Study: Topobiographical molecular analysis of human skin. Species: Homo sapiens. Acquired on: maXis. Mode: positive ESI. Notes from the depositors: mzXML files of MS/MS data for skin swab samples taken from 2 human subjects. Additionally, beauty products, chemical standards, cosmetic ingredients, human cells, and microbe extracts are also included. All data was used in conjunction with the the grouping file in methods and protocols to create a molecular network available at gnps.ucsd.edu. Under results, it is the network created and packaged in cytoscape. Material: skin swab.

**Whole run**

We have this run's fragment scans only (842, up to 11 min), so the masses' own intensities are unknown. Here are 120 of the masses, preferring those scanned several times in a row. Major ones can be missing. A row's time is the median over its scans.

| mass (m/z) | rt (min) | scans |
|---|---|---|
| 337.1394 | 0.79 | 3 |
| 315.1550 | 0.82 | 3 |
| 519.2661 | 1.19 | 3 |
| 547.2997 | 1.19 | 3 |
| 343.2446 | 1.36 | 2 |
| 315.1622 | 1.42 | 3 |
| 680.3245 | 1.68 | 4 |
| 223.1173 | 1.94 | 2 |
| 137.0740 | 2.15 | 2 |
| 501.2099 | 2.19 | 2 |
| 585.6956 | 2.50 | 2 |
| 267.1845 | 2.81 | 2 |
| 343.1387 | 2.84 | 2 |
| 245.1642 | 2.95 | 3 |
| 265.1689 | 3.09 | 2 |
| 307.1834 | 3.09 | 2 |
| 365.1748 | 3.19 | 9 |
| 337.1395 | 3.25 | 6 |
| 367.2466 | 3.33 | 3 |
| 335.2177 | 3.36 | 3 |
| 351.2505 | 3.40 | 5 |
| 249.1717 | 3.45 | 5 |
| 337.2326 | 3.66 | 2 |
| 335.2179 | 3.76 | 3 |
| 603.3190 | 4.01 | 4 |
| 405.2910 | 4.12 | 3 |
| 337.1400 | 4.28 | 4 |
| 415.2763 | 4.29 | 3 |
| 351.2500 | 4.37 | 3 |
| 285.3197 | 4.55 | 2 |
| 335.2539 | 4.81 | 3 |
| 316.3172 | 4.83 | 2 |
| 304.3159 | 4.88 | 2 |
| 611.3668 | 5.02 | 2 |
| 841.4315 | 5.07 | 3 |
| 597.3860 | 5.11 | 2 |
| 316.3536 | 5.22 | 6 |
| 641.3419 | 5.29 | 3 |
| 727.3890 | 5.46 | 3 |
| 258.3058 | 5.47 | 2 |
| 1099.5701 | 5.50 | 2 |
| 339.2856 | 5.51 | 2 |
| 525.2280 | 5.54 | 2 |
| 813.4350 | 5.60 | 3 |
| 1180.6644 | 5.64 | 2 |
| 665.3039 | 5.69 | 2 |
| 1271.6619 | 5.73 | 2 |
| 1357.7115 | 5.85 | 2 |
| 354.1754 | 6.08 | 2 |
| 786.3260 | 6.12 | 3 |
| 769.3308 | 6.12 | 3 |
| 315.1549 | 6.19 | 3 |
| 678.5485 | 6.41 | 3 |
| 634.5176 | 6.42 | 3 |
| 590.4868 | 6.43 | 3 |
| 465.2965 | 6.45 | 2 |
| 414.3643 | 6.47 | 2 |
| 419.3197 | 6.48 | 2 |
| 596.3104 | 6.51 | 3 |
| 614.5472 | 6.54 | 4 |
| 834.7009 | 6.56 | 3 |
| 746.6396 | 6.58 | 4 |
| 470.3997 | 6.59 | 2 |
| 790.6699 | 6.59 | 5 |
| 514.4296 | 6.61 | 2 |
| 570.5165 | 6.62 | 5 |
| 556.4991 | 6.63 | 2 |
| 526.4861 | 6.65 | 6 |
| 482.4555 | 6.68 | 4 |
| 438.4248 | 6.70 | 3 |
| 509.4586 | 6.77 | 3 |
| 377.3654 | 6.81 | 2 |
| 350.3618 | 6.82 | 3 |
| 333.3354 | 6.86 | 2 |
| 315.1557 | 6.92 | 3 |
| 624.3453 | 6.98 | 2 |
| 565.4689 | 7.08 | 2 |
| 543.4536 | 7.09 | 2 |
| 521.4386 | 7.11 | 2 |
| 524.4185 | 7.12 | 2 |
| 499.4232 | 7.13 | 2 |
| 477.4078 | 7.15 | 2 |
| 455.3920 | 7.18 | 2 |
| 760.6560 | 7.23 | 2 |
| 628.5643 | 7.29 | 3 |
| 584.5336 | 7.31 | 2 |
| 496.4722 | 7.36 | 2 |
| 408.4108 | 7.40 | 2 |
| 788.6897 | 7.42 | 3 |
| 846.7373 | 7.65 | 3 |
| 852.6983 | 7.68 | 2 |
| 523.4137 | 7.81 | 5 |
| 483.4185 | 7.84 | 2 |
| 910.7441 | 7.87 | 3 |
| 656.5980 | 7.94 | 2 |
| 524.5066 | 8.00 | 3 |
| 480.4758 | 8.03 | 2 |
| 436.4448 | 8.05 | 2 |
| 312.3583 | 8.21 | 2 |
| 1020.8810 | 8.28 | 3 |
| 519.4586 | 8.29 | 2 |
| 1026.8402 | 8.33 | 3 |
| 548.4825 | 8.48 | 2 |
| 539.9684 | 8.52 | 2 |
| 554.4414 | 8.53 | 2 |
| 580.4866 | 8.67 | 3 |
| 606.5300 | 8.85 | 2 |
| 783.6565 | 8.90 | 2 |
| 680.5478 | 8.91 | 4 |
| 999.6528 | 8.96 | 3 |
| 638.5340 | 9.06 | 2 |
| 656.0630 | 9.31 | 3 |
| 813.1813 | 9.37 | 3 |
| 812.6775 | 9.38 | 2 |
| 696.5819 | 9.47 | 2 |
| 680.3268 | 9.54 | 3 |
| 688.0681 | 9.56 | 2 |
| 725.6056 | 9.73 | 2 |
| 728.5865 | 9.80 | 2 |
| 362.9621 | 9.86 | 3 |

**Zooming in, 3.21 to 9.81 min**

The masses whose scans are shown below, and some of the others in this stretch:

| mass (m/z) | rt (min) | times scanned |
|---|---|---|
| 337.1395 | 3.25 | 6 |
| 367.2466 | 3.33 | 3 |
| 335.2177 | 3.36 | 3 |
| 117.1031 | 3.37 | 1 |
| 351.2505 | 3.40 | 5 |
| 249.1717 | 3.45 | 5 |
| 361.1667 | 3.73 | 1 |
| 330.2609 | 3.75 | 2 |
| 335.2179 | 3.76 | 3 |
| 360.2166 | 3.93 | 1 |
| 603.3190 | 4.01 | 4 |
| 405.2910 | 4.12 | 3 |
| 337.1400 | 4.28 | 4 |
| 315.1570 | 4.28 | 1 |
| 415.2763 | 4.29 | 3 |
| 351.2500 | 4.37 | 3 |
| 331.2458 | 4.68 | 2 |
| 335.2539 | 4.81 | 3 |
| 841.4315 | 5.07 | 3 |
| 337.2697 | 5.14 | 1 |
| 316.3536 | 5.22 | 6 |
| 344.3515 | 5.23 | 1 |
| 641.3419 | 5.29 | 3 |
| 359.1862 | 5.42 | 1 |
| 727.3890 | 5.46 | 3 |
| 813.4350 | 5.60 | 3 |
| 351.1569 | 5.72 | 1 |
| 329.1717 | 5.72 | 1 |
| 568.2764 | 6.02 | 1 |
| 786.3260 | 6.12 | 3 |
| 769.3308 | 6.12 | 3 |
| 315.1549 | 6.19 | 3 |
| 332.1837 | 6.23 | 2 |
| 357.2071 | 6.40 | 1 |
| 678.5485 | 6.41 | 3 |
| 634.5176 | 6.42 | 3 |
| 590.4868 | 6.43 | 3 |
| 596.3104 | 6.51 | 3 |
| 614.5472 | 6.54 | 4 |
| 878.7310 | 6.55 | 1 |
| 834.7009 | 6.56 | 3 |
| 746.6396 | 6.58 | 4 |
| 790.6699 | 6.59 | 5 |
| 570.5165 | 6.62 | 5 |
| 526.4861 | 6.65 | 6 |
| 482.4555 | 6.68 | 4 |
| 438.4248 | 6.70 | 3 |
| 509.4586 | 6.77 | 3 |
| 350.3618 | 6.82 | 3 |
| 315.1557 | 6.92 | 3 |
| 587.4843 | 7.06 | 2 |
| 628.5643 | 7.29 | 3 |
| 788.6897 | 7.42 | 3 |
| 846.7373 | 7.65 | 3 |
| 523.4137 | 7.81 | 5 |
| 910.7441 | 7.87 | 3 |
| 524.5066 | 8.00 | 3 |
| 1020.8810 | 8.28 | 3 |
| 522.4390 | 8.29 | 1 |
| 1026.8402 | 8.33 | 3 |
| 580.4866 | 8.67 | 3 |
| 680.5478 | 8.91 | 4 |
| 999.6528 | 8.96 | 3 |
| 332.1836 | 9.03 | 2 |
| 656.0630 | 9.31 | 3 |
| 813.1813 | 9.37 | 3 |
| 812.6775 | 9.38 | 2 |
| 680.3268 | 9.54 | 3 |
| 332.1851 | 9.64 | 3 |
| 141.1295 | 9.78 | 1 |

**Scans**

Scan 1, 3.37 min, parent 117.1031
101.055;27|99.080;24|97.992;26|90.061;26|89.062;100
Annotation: Best ion formula, uncertain: C5H13N2O+.

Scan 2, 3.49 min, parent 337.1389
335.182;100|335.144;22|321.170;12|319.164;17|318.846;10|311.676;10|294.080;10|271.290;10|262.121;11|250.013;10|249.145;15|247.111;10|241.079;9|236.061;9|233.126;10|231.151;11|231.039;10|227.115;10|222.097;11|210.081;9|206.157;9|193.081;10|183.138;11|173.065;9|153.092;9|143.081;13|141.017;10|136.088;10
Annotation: Best ion formula, uncertain: C19H22NaO4+. This ion alone may not settle the call.

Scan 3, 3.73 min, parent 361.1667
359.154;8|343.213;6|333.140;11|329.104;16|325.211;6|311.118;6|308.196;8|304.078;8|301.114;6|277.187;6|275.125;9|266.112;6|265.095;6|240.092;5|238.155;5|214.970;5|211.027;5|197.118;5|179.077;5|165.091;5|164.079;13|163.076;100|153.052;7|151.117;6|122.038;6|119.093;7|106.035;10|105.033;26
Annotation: Best ion formula, uncertain: C20H25O6+. A better scan would help confirm this.

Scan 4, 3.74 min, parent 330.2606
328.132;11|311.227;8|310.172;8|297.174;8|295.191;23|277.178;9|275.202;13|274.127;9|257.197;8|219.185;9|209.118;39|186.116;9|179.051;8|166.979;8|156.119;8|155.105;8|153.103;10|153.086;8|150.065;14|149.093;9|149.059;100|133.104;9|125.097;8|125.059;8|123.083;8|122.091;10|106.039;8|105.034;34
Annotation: Best ion formula, uncertain: C18H36NO4+. A better scan would help confirm this.

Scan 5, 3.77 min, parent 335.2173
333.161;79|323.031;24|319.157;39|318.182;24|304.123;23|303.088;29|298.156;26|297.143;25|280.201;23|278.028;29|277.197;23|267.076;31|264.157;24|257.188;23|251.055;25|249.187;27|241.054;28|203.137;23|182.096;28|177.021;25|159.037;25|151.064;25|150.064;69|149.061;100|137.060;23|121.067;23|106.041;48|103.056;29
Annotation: Best ion formula, uncertain: C18H32NaO4+. This ion alone may not settle the call.

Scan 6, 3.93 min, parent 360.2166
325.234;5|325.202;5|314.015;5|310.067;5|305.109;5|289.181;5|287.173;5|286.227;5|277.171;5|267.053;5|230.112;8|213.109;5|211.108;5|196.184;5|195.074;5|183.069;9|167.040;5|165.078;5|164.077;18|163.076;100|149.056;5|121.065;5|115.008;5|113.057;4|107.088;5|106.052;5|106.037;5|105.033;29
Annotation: Fragments: 213.109 C11H17O4+, 163.076 C10H11O2+, 105.033 C7H5O+. Best ion formula, uncertain: C21H30NO4+.

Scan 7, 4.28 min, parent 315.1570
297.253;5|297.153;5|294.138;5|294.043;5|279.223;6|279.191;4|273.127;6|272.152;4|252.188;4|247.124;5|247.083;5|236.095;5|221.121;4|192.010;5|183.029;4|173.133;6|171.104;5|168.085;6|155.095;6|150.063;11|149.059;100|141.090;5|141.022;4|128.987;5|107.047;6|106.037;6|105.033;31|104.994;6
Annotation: [M+H]+ of C19H22O4; probably Platyphyllonol, O=C(CCc1ccc(O)cc1)CC(O)CCc1ccc(O)cc1 or a near isomer. A better scan would help confirm this.
Possible structures for C19H22O4 [M+H]+ (probability): 0.30 Platyphyllonol, O=C(CCc1ccc(O)cc1)CC(O)CCc1ccc(O)cc1 | 0.70 other

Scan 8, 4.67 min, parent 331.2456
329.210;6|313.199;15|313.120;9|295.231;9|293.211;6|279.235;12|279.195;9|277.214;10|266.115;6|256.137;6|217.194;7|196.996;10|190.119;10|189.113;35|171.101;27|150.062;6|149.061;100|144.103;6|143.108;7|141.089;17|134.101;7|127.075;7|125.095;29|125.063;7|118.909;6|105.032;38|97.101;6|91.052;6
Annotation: [M+H]+ of C18H34O5; best candidate, uncertain: 9-(9-hydroxynonoxy)-9-oxononanoic acid, O=C(O)CCCCCCCC(=O)OCCCCCCCCCO. A better scan would help confirm this.
Possible structures for C18H34O5 [M+H]+ (probability): 0.56 9-(9-hydroxynonoxy)-9-oxononanoic acid, O=C(O)CCCCCCCC(=O)OCCCCCCCCCO | 0.44 other

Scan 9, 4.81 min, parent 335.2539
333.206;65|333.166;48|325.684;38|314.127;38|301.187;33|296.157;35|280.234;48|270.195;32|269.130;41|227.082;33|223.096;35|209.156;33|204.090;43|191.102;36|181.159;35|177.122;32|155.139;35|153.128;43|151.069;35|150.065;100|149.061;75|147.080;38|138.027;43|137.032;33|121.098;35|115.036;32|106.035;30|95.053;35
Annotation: Best ion formula, uncertain: C19H36NaO3+. This ion alone may not settle the call.

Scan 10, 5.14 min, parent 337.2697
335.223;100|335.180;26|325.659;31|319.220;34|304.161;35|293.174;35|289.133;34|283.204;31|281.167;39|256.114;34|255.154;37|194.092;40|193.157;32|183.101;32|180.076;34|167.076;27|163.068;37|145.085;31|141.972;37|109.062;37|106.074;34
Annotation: Best ion formula, uncertain: C19H38NaO3+. This ion alone may not settle the call.

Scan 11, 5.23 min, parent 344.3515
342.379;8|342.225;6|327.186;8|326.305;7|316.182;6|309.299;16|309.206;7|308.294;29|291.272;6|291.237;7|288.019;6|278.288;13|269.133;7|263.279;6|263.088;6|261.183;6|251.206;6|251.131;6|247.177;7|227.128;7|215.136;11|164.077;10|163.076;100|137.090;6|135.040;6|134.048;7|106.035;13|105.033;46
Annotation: Best ion formula, uncertain: C21H46NO2+. A better scan would help confirm this.

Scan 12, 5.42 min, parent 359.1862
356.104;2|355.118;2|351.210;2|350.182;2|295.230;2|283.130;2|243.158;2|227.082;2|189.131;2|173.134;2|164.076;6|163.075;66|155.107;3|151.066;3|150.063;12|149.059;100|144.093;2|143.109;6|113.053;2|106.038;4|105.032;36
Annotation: Best ion formula, uncertain: C21H27O5+. A better scan would help confirm this.

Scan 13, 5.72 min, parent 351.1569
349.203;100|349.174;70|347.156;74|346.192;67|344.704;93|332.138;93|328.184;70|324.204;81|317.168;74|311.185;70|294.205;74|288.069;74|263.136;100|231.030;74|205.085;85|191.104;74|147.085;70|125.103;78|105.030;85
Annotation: Best ion formula, uncertain: C20H24NaO4+. This ion alone may not settle the call.

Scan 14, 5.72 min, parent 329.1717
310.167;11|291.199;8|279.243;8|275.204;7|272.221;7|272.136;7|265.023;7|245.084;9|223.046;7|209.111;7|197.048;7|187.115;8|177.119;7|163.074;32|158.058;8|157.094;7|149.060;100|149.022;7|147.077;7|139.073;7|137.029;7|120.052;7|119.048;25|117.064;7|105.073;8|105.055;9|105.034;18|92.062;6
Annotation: Assigned ions: 163.074 C10H11O2+, 149.060 C9H9O2+, 119.048 C8H7O+. Best ion formula, uncertain: C20H25O4+.

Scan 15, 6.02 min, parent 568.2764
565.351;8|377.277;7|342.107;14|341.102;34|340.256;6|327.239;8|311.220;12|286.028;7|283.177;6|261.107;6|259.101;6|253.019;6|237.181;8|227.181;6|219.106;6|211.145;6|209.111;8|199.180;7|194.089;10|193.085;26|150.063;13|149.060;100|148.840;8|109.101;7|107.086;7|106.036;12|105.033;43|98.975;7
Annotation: Peaks explained: 341.102 C12H21O11+, 193.085 C11H13O3+, 149.060 C9H9O2+, 105.033 C7H5O+. Best ion formula, uncertain: C28H42NO11+.

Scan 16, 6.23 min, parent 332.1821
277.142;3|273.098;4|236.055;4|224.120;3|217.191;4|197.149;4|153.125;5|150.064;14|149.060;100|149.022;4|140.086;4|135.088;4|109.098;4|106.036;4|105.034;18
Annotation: Best ion formula, uncertain: C19H26NO4+. Likely class: Benzene and substituted derivatives. A better scan would help confirm this.

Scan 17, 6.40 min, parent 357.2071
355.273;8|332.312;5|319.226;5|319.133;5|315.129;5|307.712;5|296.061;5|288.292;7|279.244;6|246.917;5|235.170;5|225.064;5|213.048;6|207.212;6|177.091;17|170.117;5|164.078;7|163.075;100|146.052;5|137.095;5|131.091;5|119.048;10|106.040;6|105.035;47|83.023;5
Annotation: Fragment formulas: 177.091 C11H13O2+, 163.075 C10H11O2+, 105.035 C7H5O+. Ion C22H29O4+, likely [M+H]+ of C22H28O4; structure open.

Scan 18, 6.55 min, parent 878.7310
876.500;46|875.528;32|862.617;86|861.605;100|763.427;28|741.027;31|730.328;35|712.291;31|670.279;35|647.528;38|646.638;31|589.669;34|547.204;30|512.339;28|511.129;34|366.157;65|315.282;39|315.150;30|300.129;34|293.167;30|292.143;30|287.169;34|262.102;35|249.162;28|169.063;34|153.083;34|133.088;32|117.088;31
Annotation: Best ion formula, uncertain: C56H96NO6+. A better scan would help confirm this.

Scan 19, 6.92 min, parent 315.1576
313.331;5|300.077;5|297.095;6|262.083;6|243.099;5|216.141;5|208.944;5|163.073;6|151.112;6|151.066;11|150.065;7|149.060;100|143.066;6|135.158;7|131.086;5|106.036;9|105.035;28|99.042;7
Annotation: Fragments: 151.112 C10H15O+, 149.060 C9H9O2+, 143.066 C5H12NaO3+. Best ion formula, uncertain: C17H24NaO4+.
Possible structures for C17H24O4 [M+Na]+ (probability): 0.19 2-octanoyloxyethyl benzoate, CCCCCCCC(=O)OCCOC(=O)c1ccccc1 | 0.05 2-(2-ethylhexanoyloxy)ethyl benzoate, CCCCC(CC)C(=O)OCCOC(=O)c1ccccc1 | 0.76 other

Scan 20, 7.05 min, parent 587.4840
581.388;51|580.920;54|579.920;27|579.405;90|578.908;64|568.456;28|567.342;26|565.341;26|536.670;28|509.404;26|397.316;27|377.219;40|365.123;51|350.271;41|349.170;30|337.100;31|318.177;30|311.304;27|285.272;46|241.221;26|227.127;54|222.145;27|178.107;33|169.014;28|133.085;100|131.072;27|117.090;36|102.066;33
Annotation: Best ion formula, uncertain: C34H67O7+. A better scan would help confirm this.

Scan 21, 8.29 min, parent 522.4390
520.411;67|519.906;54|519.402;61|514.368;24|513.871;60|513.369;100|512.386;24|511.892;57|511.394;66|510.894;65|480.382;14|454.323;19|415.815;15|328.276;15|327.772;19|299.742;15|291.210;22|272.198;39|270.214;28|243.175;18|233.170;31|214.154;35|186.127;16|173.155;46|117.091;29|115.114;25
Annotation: Best ion formula, uncertain: C28H60NO7+. A better scan would help confirm this. Some main peaks are unassigned, so the spectrum may be mixed.

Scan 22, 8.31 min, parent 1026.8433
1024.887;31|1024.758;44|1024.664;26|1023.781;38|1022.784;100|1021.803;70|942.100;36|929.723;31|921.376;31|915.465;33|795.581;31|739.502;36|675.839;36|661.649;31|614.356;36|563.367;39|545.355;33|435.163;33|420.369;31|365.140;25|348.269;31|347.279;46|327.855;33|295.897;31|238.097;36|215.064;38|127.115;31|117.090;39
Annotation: Fragment formulas: 661.649 C44H85O3+, 420.369 C23H50NO5+, 347.279 C19H39O5+, 117.090 C6H13O2+. Best ion formula, uncertain: C67H112NO6+.

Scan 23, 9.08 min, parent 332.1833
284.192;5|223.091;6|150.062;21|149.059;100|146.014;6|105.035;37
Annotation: Best ion formula, uncertain: C19H26NO4+. A better scan would help confirm this.

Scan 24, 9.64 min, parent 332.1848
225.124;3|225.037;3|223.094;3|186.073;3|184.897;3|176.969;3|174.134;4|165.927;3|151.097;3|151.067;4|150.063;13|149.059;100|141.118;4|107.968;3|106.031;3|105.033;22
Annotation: Best ion formula, uncertain: C19H26NO4+. A better scan would help confirm this.

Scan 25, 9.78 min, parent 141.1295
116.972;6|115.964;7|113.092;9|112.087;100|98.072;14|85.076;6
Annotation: Best ion formula, uncertain: C9H17O+.
Possible structures for C9H16O [M+H]+ (probability): 0.10 3-nonen-2-one, CCCCCC=CC(C)=O | 0.90 other

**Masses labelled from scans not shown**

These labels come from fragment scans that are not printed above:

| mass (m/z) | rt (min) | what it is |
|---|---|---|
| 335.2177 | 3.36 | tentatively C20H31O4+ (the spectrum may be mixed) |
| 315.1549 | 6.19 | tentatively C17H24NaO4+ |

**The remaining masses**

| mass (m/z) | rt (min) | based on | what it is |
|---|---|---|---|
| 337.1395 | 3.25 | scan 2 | tentatively C19H22NaO4+ |
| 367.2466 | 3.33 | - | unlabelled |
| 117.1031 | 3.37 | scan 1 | tentatively C5H13N2O+ |
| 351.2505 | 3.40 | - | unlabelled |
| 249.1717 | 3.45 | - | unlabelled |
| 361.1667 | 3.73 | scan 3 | tentatively C20H25O6+ |
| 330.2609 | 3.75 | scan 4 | tentatively C18H36NO4+ |
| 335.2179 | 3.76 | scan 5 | tentatively C18H32NaO4+ |
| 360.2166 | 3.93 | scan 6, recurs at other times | tentatively C21H30NO4+ (perhaps background, or a peak's tail) |
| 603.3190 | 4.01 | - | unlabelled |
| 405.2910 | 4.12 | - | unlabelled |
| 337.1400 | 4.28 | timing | probably [M+Na]+ of the molecule that gives 315.1570 (likely Platyphyllonol or an isomer) |
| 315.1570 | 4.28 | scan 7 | likely Platyphyllonol or an isomer, C19H22O4 [M+H]+ |
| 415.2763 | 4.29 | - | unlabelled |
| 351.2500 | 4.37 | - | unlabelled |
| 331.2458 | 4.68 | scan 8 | tentatively 9-(9-hydroxynonoxy)-9-oxononanoic acid, C18H34O5 [M+H]+ |
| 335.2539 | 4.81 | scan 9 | tentatively C19H36NaO3+ |
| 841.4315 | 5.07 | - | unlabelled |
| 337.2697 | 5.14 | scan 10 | tentatively C19H38NaO3+ |
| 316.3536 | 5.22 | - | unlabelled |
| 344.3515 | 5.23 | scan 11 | tentatively C21H46NO2+ |
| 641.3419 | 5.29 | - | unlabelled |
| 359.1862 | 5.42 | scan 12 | tentatively C21H27O5+ |
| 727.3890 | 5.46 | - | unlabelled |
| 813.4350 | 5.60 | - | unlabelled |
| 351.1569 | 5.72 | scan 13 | tentatively C20H24NaO4+ |
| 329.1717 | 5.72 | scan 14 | tentatively C20H25O4+ |
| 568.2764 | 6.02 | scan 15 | tentatively C28H42NO11+ |
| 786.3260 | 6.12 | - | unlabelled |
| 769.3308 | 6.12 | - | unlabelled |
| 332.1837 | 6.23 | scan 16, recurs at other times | tentatively C19H26NO4+ (perhaps background, or a peak's tail) |
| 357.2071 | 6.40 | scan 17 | probably C22H28O4 [M+H]+ |
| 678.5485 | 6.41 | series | probably an ethoxylated polymer, in a series 44.026 Da apart in neutral mass |
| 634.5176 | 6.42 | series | probably an ethoxylated polymer, in a series 44.026 Da apart in neutral mass |
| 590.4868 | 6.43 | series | probably an ethoxylated polymer, in a series 44.026 Da apart in neutral mass |
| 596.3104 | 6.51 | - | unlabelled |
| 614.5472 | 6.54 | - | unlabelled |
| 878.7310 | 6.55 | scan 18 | tentatively C56H96NO6+ |
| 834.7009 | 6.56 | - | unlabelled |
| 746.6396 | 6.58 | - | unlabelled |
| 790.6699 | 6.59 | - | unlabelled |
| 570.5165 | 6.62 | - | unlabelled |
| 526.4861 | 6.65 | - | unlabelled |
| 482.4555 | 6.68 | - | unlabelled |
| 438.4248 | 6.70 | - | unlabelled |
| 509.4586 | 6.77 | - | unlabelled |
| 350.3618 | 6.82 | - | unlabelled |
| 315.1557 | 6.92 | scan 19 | tentatively C17H24NaO4+ |
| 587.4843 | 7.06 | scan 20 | tentatively C34H67O7+, in a PEG-type series, so probably a contaminant |
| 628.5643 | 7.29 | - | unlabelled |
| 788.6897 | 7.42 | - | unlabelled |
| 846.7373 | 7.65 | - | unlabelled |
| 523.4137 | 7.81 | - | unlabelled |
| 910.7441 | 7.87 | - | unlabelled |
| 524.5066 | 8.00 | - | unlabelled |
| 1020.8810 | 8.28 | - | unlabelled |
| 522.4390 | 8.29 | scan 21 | tentatively C28H60NO7+ (the spectrum may be mixed) |
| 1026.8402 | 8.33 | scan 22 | tentatively C67H112NO6+ |
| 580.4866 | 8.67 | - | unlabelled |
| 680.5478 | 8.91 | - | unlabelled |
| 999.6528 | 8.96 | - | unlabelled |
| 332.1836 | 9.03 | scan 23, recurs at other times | tentatively C19H26NO4+ (perhaps background, or a peak's tail) |
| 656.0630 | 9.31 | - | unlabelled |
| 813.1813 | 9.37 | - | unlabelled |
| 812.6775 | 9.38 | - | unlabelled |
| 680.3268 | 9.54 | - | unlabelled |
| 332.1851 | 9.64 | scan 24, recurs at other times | tentatively C19H26NO4+ (perhaps background, or a peak's tail) |
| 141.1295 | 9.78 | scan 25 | tentatively C9H17O+ |

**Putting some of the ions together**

- At 4.28 min, 2 masses probably come from one molecule, likely Platyphyllonol or an isomer (C19H22O4): 315.1570 [M+H]+ and 337.1400 [M+Na]+.